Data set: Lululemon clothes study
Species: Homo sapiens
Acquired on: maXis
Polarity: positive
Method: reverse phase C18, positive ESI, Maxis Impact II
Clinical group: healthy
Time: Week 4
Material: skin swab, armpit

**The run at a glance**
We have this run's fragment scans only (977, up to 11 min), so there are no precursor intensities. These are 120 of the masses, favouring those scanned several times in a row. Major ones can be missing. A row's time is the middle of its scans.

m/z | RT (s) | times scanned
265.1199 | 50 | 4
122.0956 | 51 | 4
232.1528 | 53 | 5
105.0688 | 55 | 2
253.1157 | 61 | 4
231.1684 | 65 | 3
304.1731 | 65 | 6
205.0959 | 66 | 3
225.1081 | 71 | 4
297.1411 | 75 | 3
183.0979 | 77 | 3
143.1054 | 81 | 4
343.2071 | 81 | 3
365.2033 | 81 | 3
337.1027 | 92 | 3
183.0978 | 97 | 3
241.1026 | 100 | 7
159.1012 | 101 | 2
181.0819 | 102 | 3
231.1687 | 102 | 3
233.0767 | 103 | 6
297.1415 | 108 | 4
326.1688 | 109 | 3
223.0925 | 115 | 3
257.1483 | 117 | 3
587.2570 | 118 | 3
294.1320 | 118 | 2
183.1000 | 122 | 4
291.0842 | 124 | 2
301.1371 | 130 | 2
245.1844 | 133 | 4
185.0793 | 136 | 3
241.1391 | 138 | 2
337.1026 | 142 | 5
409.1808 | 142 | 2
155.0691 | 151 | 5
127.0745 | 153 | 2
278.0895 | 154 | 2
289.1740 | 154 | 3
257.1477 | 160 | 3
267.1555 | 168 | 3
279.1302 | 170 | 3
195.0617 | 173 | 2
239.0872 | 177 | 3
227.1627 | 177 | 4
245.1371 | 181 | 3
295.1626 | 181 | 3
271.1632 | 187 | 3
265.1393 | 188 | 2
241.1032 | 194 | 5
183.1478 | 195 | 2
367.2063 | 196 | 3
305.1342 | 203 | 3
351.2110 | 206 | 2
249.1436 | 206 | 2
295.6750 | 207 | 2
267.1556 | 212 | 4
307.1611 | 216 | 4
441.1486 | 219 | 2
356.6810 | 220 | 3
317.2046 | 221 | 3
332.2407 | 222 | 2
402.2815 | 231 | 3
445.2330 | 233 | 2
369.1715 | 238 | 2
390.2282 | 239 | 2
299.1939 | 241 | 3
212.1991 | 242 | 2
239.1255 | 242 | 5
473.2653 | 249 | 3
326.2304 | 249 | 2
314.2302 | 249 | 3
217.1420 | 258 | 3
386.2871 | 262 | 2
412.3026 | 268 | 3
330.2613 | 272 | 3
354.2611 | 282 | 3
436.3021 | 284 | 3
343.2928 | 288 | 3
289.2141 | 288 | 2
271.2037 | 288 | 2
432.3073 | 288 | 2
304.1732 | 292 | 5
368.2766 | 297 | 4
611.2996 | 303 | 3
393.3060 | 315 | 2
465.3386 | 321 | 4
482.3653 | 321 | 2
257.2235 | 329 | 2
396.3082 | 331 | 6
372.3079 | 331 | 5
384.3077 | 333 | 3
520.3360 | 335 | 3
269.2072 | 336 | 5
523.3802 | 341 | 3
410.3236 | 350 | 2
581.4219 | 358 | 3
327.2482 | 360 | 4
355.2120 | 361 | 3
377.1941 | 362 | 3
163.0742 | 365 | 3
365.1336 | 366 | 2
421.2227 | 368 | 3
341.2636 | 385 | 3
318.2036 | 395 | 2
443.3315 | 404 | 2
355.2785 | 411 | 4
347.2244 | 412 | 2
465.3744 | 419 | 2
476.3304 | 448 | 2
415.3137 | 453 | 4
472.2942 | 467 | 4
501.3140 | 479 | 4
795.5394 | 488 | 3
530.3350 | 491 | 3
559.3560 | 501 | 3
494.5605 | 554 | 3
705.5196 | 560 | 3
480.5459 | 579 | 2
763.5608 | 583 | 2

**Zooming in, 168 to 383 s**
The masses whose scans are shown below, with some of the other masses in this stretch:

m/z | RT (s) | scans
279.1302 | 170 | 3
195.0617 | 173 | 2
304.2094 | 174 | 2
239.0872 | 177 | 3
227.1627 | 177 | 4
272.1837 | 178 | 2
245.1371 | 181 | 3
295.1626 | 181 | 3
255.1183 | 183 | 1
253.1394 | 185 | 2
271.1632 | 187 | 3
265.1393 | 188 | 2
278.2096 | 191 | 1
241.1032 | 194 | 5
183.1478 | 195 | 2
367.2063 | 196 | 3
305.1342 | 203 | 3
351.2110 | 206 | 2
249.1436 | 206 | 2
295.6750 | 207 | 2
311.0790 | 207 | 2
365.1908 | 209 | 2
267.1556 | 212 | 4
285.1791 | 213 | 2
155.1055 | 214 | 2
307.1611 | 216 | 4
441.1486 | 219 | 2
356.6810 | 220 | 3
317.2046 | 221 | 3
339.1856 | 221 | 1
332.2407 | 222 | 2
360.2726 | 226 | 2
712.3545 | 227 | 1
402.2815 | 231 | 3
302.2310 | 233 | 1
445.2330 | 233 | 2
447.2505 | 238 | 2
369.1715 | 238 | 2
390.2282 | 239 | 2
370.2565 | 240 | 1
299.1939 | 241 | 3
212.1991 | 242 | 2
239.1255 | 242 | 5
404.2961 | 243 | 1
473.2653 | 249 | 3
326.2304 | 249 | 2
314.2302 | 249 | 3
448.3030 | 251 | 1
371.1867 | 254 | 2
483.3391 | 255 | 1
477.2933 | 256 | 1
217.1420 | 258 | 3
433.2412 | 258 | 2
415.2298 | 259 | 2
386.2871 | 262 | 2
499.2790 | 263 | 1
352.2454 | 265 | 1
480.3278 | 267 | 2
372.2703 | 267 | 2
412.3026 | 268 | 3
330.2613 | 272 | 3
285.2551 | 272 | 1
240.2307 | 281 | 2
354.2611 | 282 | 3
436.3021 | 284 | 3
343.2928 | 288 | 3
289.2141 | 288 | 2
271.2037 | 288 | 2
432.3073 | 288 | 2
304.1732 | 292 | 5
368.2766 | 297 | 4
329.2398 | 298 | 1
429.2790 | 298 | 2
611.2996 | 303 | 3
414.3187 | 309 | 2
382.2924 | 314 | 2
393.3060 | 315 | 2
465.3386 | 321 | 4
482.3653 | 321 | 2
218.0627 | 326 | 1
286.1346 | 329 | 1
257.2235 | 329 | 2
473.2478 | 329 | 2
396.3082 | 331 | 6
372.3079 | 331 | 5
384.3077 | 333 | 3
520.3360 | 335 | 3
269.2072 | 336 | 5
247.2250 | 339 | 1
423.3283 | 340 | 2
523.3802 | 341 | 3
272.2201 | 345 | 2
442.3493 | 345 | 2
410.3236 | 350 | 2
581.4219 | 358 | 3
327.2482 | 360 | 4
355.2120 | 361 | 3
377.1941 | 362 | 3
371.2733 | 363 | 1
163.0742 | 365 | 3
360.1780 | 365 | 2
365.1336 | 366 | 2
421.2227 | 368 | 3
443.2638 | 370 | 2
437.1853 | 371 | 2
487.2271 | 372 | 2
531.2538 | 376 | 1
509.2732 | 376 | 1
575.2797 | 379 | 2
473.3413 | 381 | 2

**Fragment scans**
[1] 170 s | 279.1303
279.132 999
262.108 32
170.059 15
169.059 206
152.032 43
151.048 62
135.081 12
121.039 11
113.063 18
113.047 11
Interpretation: C12H20N2NaO4+; most likely C12H20N2O4 as [M+Na]+. No structure assigned. Another ion of the same compound would help confirm this.
Peak formulas, by exact mass:
- 135.081 C9H11O+
- 152.032 C5H7NNaO3+
- 169.059 C5H10N2NaO3+
- 262.108 C12H17NNaO4+
- 279.132 precursor

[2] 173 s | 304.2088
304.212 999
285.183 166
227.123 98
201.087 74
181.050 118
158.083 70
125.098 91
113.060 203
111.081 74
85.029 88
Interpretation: Low-mass fragments fit 125.098 C8H13O+, 85.029 C4H5O2+. No confident formula. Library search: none.

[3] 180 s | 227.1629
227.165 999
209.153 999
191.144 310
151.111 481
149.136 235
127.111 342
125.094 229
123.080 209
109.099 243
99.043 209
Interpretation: C13H23O3+; most likely C13H22O3 as [M+H]+. No structure assigned.
Peak formulas, by exact mass:
- 99.043 C5H7O2+
- 123.080 C8H11O+
- 127.111 C8H15O+
- 151.111 C10H15O+
- 191.144 C13H19O+
- 209.153 C13H21O2+
- 227.165 precursor

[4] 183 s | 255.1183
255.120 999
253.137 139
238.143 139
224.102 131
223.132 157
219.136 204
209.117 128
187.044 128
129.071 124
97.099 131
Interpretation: Tentative composition C11H20NaO5+. Another ion of the same compound would help confirm this.

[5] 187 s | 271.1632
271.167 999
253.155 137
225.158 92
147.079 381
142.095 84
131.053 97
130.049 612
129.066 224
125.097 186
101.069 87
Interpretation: The ion is C13H23N2O4+. Likely class: Carboxylic acids and derivatives.
Peak formulas, by exact mass:
- 101.069 C4H9N2O+
- 125.097 C8H13O+
- 129.066 C5H9N2O2+
- 130.049 C5H8NO3+
- 147.079 C10H11O+
- 225.158 C12H21N2O2+
- 253.155 C13H21N2O3+
- 271.167 precursor

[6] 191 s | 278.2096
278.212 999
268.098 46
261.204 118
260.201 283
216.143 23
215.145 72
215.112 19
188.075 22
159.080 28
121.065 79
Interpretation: [M+H]+ of C17H27NO2; best candidate, uncertain: Venlafaxine, COc1ccc(C(CN(C)C)C2(O)CCCCC2)cc1.
Structure candidates for C17H27NO2 [M+H]+, most likely first:
- Venlafaxine, COc1ccc(C(CN(C)C)C2(O)CCCCC2)cc1: 57%
- COc1cccc(C2(O)CCCCC2CCN(C)C)c1: 33%
- something else: 10%
Peak formulas, by exact mass:
- 121.065 C8H9O+
- 215.145 C15H19O+
- 260.201 C17H26NO+
- 278.212 precursor

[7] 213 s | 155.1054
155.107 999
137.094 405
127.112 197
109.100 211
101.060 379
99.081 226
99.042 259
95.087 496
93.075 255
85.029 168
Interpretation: The ion is C9H15O2+.
Structure candidates for C9H14O2 [M+H]+, most likely first:
- 5-pentyl-3H-furan-2-one, CCCCCC1=CCC(=O)O1: 21%
- 4-methyl-4-prop-2-enyloxan-2-one, C=CCC1(C)CCOC(=O)C1: 5%
- 4-hex-5-enyloxetan-2-one, C=CCCCCC1CC(=O)O1: 4%
- something else: 70%
Peak formulas, by exact mass:
- 85.029 C4H5O2+
- 95.087 C7H11+
- 99.042 C5H7O2+
- 99.081 C6H11O+
- 101.060 C5H9O2+
- 109.100 C8H13+
- 127.112 C8H15O+
- 155.107 precursor

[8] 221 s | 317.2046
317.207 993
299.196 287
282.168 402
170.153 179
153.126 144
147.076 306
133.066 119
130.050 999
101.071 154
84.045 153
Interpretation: The ion is C15H29N2O5+. Likely class: Carboxylic acids and derivatives.
Peak formulas, by exact mass:
- 84.045 C4H6NO+
- 101.071 C4H9N2O+
- 130.050 C5H8NO3+
- 133.066 C9H9O+
- 147.076 C5H11N2O3+
- 153.126 C10H17O+
- 170.153 C10H20NO+
- 282.168 C15H24NO4+
- 299.196 C15H27N2O4+
- 317.207 precursor

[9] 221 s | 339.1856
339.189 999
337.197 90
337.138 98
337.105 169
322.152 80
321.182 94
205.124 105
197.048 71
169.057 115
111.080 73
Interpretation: C15H28N2NaO5+; most likely C15H28N2O5 as [M+Na]+. No structure assigned. Likely class: Carboxylic acids and derivatives. Another ion of the same compound would help confirm this.
Peak formulas, by exact mass:
- 111.080 C7H11O+
- 169.057 C5H10N2NaO3+
- 205.124 C13H17O2+
- 321.182 C15H26N2NaO4+
- 339.189 precursor

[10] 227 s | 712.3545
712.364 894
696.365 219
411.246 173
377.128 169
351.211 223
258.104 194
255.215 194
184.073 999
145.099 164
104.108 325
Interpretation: Low-mass fragments fit 104.108 C5H14NO+. Possible markers: 104.108 (choline). No confident formula. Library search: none.

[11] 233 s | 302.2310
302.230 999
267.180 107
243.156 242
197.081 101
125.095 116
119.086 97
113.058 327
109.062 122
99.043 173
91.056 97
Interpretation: Neutral losses: C3H9N to 243.156. Candidate ion formulas, none certain: C16H32NO4+ 0.34. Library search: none.

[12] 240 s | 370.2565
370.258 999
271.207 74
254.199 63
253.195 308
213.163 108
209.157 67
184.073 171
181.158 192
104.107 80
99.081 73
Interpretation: Low-mass fragments fit 104.107 C5H14NO+. Possible markers: 104.107 (choline). No confident formula. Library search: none.

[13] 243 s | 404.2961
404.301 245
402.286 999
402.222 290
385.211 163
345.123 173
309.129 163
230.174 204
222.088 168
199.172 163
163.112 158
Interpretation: No confident formula. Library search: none.

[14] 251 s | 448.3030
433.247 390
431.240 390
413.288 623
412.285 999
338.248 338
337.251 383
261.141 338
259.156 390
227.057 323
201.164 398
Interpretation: Tentative composition C26H42NO5+. A better scan would help confirm this. Much of the strong signal is not assigned to this ion.

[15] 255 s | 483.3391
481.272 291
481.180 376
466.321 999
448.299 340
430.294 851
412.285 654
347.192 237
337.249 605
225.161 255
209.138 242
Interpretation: Tentative composition C26H47N2O6+. Another ion of the same compound would help confirm this.
Peak formulas, by exact mass:
- 209.138 C9H21O5+
- 225.161 C12H21N2O2+
- 412.285 C26H38NO3+
- 430.294 C26H40NO4+
- 466.321 C26H44NO6+

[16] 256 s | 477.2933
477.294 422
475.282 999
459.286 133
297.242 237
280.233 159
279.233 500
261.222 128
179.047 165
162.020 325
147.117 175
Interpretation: Neutral losses: H2O to 459.286. Candidate ion formulas, none certain: C26H41N2O6+ 0.69. Under C26H41N2O6+: fragments: 459.286 C26H39N2O5+, 297.242 C18H33O3+, 279.233 C18H31O2+, 261.222 C18H29O+, 179.047 C8H7N2O3+, 147.117 C11H15+. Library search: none.

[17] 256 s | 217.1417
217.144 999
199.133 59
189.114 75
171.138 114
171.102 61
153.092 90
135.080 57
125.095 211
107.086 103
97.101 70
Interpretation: The ion is C11H21O4+.
Peak formulas, by exact mass:
- 97.101 C7H13+
- 107.086 C8H11+
- 125.095 C8H13O+
- 135.080 C9H11O+
- 153.092 C9H13O2+
- 171.102 C9H15O3+
- 171.138 C10H19O2+
- 189.114 C9H17O4+
- 199.133 C11H19O3+
- 217.144 precursor

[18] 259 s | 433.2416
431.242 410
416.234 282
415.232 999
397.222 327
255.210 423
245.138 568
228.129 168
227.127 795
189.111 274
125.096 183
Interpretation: Tentative composition C21H37O9+.
Peak formulas, by exact mass:
- 125.096 C8H13O+
- 189.111 C9H17O4+
- 227.127 C12H19O4+
- 245.138 C12H21O5+
- 255.210 C19H27+
- 397.222 C21H33O7+
- 415.232 C21H35O8+

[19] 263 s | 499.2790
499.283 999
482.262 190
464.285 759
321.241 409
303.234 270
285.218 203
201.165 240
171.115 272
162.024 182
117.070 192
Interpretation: C25H43N2O6S+; most likely C25H42N2O6S as [M+H]+. No structure assigned. Likely class: Carboxylic acids and derivatives. A better scan would help confirm this.
Peak formulas, by exact mass:
- 117.070 C9H9+
- 171.115 C13H15+
- 285.218 C15H29N2O3+
- 482.262 C25H40NO6S+
- 499.283 precursor

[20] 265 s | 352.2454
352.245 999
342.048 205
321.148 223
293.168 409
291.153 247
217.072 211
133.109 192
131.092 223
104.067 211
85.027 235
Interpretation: Tentative composition C20H34NO4+. A better scan would help confirm this.

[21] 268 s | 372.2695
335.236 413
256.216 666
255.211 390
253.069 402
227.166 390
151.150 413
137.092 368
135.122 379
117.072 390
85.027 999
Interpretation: Low-mass fragments fit 151.150 C11H19+. No confident formula. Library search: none.

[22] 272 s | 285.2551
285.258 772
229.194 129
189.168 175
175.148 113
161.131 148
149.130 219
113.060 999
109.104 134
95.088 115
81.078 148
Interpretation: Tentative composition C21H33+. A better scan would help confirm this. Much of the strong signal is not assigned to this ion.

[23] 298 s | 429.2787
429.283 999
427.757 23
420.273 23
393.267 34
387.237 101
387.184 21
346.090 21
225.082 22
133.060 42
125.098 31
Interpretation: Tentative composition C21H42NaO7+. Another ion of the same compound would help confirm this.

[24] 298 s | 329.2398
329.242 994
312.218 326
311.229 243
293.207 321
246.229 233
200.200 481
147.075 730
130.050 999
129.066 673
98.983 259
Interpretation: Tentative composition C17H33N2O4+.
Peak formulas, by exact mass:
- 129.066 C5H9N2O2+
- 130.050 C5H8NO3+
- 147.075 C5H11N2O3+
- 200.200 C12H26NO+
- 312.218 C17H30NO4+
- 329.242 precursor

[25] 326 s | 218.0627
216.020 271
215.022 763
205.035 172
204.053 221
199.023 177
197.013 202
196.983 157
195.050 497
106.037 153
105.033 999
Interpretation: Tentative composition C12H12NOS+. Much of the strong signal is not assigned to this ion.

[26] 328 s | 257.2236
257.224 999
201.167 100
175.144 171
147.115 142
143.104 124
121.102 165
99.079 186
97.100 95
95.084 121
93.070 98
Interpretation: Tentative composition C19H29+. A better scan would help confirm this.

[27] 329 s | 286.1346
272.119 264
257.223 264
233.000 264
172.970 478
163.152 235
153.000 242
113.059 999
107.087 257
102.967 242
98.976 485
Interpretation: Low-mass fragments fit 107.087 C8H11+. No confident formula. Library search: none.

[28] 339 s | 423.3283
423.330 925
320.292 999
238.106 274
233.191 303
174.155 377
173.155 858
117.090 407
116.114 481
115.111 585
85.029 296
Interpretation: The ion is C22H47O7+. A better scan would help confirm this.

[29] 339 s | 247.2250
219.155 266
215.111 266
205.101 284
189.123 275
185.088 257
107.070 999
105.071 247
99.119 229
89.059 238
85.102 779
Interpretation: Low-mass fragments fit 89.059 C4H9O2+, 85.102 C6H13+. Possible markers: 89.059 (polyethylene glycol unit). Candidate ion formulas, none certain: C14H31O3+ 0.27. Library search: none.

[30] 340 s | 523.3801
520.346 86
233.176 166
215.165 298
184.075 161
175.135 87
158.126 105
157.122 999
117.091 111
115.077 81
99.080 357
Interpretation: Tentatively PPG (9), CC(O)COC(C)COC(C)COC(C)COC(C)COC(C)COC(C)COC(C)COC(C)CO or a related isomer (C27H56O10, [M+H-H2O]+). A better scan would help confirm this.
Structure candidates for C27H56O10 [M+H-H2O]+, most likely first:
- PPG (9), CC(O)COC(C)COC(C)COC(C)COC(C)COC(C)COC(C)COC(C)COC(C)CO: 11%
- something else: 89%
Peak formulas, by exact mass:
- 99.080 C6H11O+
- 115.077 C6H11O2+
- 117.091 C6H13O2+
- 157.122 C9H17O2+
- 175.135 C9H19O3+
- 215.165 C12H23O3+
- 233.176 C12H25O4+

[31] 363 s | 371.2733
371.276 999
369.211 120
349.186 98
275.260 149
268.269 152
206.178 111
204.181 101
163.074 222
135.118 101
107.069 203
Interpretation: Low-mass fragments fit 135.118 C10H15+, 107.069 C4H11O3+. No confident formula. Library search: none.

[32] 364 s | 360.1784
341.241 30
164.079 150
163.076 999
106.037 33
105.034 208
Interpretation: Tentatively Di(propylene glycol) dibenzoate, CC(COCC(C)OC(=O)c1ccccc1)OC(=O)c1ccccc1 or a related isomer (C20H22O5, [M+NH4]+). A better scan would help confirm this.
Structure candidates for C20H22O5 [M+NH4]+, most likely first:
- Di(propylene glycol) dibenzoate, CC(COCC(C)OC(=O)c1ccccc1)OC(=O)c1ccccc1: 26%
- 2-(2-benzoyloxypropoxy)propyl benzoate, CC(COC(=O)c1ccccc1)OCC(C)OC(=O)c1ccccc1: 9%
- 2-(1-benzoyloxypropan-2-yloxy)propyl benzoate, CC(COC(=O)c1ccccc1)OC(C)COC(=O)c1ccccc1: 8%
- 3-(3-benzoyloxypropoxy)propyl benzoate, O=C(OCCCOCCCOC(=O)c1ccccc1)c1ccccc1: 6%
- something else: 51%
Peak formulas, by exact mass:
- 105.034 C7H5O+
- 163.076 C10H11O2+

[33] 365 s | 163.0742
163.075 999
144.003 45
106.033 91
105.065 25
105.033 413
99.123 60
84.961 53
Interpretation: Tentative composition C10H11O2+.
Peak formulas, by exact mass:
- 105.033 C7H5O+
- 163.075 precursor

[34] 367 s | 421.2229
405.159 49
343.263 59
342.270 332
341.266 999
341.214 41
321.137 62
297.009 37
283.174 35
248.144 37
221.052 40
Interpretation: Tentatively 2-[2-(2-dodecoxyethoxy)ethoxy]ethyl hydrogen sulfate, CCCCCCCCCCCCOCCOCCOCCOS(=O)(=O)O or a related isomer (C18H38O7S, [M+Na]+).
Peak formulas, by exact mass:
- 321.137 C12H26NaO6S+
- 341.214 C17H34NaO3S+
- 341.266 C18H38NaO4+

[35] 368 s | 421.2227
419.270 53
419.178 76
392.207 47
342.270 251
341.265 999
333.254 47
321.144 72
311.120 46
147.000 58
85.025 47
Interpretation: C18H38NaO7S+; most likely C18H38O7S as [M+Na]+. No structure assigned. Likely class: Organic sulfuric acids and derivatives. A better scan would help confirm this.
Structure candidates for C18H38O7S [M+Na]+, most likely first:
- 2-[2-(2-dodecoxyethoxy)ethoxy]ethyl hydrogen sulfate, CCCCCCCCCCCCOCCOCCOCCOS(=O)(=O)O: 37%
- something else: 63%
Peak formulas, by exact mass:
- 85.025 C2H6NaO2+
- 341.265 C18H38NaO4+

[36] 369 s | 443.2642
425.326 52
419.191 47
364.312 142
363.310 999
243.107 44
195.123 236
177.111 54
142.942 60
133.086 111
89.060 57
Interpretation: Tentatively CCCCCCCCCCCCOCCOCCOCCOCCOS(=O)(=O)O or a related isomer (C20H42O8S, [M+H]+). A better scan would help confirm this.
Peak formulas, by exact mass:
- 89.060 C4H9O2+
- 133.086 C6H13O3+
- 177.111 C8H17O4+
- 195.123 C8H19O5+
- 363.310 C20H43O5+

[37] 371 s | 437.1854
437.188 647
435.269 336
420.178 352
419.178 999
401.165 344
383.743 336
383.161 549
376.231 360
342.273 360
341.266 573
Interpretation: Neutral losses: H2O to 419.178, 2 H2O to 401.165. No confident formula. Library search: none.

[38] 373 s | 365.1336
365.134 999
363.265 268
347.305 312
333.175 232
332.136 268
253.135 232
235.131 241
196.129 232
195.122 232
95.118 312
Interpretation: Comes out with scan 32, and the two masses fit one molecule, C20H22O5, as [M+NH4]+ there and [M+Na]+ here. So this ion is probably C20H22NaO5+.

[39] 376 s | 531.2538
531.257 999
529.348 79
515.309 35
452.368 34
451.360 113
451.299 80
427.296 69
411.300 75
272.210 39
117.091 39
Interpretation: Neutral losses: SO3 to 451.299. No confident formula. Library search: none.

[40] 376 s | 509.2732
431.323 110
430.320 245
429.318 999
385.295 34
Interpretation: Tentatively C12-alkyl-5-ethoxy-sulfate, CCCCCCCCCCCCOCCOCCOCCOCCOCCOS(=O)(=O)O or a related isomer (C22H46O9S, [M+Na]+). Likely class: Organic sulfuric acids and derivatives. Another ion of the same compound would help confirm this.
Peak formulas, by exact mass:
- 429.318 C22H46NaO6+

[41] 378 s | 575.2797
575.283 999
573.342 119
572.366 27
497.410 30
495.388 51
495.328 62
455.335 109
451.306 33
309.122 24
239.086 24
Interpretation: Neutral losses: SO3 to 495.328. No confident formula. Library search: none.

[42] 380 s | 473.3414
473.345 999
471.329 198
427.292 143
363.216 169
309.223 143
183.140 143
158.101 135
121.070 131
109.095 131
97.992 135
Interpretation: Tentative composition C24H50NaO7+. Another ion of the same compound would help confirm this. Much of the strong signal is not assigned to this ion.

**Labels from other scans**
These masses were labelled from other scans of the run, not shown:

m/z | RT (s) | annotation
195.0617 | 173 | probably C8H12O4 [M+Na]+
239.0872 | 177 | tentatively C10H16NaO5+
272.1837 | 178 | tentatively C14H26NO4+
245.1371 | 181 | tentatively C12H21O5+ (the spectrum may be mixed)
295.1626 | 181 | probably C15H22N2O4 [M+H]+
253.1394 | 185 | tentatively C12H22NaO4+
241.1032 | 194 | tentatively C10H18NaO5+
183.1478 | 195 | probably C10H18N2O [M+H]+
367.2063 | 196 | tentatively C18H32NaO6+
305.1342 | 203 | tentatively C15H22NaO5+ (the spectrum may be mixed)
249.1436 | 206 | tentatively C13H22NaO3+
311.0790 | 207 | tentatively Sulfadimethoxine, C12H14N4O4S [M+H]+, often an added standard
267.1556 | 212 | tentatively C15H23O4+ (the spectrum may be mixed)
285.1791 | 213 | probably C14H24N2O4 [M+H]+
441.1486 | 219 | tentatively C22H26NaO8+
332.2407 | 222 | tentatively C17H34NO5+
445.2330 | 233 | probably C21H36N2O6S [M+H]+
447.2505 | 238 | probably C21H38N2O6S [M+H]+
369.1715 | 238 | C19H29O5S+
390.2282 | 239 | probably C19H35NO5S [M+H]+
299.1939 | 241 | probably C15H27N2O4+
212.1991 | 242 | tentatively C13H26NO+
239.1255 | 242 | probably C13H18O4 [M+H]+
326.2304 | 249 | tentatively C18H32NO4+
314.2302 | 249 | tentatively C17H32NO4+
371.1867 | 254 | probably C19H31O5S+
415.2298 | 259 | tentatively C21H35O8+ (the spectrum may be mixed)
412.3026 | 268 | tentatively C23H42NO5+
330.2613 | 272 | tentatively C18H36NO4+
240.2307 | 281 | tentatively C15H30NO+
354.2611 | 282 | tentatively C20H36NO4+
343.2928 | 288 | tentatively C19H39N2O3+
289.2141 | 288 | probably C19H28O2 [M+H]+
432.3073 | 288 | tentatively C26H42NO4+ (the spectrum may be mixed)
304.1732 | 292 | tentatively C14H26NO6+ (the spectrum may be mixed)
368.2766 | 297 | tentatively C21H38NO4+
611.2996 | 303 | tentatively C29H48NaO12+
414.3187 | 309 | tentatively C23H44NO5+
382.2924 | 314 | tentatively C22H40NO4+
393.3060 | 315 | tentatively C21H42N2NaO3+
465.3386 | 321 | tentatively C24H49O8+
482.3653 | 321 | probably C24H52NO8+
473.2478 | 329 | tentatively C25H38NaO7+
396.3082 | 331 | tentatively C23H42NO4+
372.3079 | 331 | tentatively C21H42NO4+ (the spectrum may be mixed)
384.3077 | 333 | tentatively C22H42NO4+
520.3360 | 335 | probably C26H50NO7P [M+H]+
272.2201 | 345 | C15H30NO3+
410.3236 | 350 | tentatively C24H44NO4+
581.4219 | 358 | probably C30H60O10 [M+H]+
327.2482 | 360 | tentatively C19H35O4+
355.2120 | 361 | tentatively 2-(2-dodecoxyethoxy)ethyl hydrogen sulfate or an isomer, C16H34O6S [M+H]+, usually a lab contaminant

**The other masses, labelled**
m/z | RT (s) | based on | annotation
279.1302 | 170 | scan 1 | probably C12H20N2O4 [M+Na]+
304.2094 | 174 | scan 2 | unknown
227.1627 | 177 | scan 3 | probably C13H22O3 [M+H]+
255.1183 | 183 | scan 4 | tentatively C11H20NaO5+
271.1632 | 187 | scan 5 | C13H23N2O4+
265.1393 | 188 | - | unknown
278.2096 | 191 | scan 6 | tentatively Venlafaxine, C17H27NO2 [M+H]+
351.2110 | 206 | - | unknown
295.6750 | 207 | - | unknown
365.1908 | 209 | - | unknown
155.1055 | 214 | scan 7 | C9H15O2+
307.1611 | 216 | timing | probably [M+Na]+ of the molecule that gives 285.1791 (C14H24N2O4)
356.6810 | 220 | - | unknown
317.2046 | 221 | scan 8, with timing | probably [M+H]+ of the molecule that gives 339.1856 (C15H28N2O5)
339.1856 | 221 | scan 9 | probably C15H28N2O5 [M+Na]+
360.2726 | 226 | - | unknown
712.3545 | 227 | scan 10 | unknown
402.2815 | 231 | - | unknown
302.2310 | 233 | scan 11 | unknown
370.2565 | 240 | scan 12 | unknown
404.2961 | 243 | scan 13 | unknown
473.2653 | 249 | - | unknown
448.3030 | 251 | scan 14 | tentatively C26H42NO5+ (the spectrum may be mixed)
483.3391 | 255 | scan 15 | tentatively C26H47N2O6+
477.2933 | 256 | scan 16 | unknown
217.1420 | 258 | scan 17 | C11H21O4+
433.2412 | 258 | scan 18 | tentatively C21H37O9+
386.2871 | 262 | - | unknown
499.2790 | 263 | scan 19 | probably C25H42N2O6S [M+H]+
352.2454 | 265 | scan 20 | tentatively C20H34NO4+
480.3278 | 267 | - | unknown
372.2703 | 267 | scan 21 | unknown
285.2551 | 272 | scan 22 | tentatively C21H33+ (the spectrum may be mixed)
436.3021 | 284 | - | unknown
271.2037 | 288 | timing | probably [M+H-H2O]+ of the molecule that gives 289.2141 (C19H28O2)
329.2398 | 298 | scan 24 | tentatively C17H33N2O4+
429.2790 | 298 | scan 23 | tentatively C21H42NaO7+
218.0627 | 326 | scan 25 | tentatively C12H12NOS+ (the spectrum may be mixed)
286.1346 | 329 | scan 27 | unknown
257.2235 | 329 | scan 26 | tentatively C19H29+
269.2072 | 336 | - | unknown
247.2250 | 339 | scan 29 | unknown
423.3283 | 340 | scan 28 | probably C22H47O7+
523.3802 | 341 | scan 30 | tentatively PPG (9) or an isomer, C27H56O10 [M+H-H2O]+, usually a lab contaminant
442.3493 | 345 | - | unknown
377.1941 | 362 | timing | probably [M+Na]+ of the molecule that gives 355.2120 (tentatively 2-(2-dodecoxyethoxy)ethyl hydrogen sulfate or an isomer), usually a lab contaminant
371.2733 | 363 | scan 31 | unknown
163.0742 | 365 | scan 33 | tentatively C10H11O2+
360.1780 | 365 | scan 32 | tentatively Di(propylene glycol) dibenzoate or an isomer, C20H22O5 [M+NH4]+, usually a lab contaminant
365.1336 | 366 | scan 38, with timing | probably [M+Na]+ of the molecule that gives 360.1780 (tentatively Di(propylene glycol) dibenzoate or an isomer), usually a lab contaminant
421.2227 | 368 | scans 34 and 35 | tentatively 2-[2-(2-dodecoxyethoxy)ethoxy]ethyl hydrogen sulfate or an isomer, C18H38O7S [M+Na]+, usually a lab contaminant
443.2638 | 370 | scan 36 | tentatively CCCCCCCCCCCCOCCOCCOCCOCCOS(=O)(=O)O or an isomer, C20H42O8S [M+H]+, usually a lab contaminant
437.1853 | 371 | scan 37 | unknown
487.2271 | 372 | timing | probably [M+2Na-H]+ of the molecule that gives 443.2638 (tentatively CCCCCCCCCCCCOCCOCCOCCOCCOS(=O)(=O)O or an isomer), usually a lab contaminant
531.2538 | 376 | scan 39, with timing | probably [M+2Na-H]+ of the molecule that gives 509.2732 (tentatively C12-alkyl-5-ethoxy-sulfate or an isomer), usually a lab contaminant
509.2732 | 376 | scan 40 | tentatively C12-alkyl-5-ethoxy-sulfate or an isomer, C22H46O9S [M+Na]+, usually a lab contaminant
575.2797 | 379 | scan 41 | unknown
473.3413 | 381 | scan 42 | tentatively C24H50NaO7+ (the spectrum may be mixed), in a PEG-type series, so probably a contaminant

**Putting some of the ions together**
- At 213 s, 2 masses probably come from one molecule, C14H24N2O4: 285.1791 [M+H]+ and 307.1611 [M+Na]+.
- At 221 s, 2 masses probably come from one molecule, C15H28N2O5: 339.1856 [M+Na]+ and 317.2046 [M+H]+.
- At 288 s, 2 masses probably come from one molecule, C19H28O2: 289.2141 [M+H]+ and 271.2037 [M+H-H2O]+.
- At 361 s, 2 masses probably come from one molecule, tentatively 2-(2-dodecoxyethoxy)ethyl hydrogen sulfate or an isomer (C16H34O6S), usually a lab contaminant: 355.2120 [M+H]+ and 377.1941 [M+Na]+.
- At 365 s, 2 masses probably come from one molecule, tentatively Di(propylene glycol) dibenzoate or an isomer (C20H22O5), usually a lab contaminant: 360.1780 [M+NH4]+ and 365.1336 [M+Na]+.
- At 370 s, 2 masses probably come from one molecule, tentatively CCCCCCCCCCCCOCCOCCOCCOCCOS(=O)(=O)O or an isomer (C20H42O8S), usually a lab contaminant: 443.2638 [M+H]+ and 487.2271 [M+2Na-H]+.
- At 376 s, 2 masses probably come from one molecule, tentatively C12-alkyl-5-ethoxy-sulfate or an isomer (C22H46O9S), usually a lab contaminant: 509.2732 [M+Na]+ and 531.2538 [M+2Na-H]+.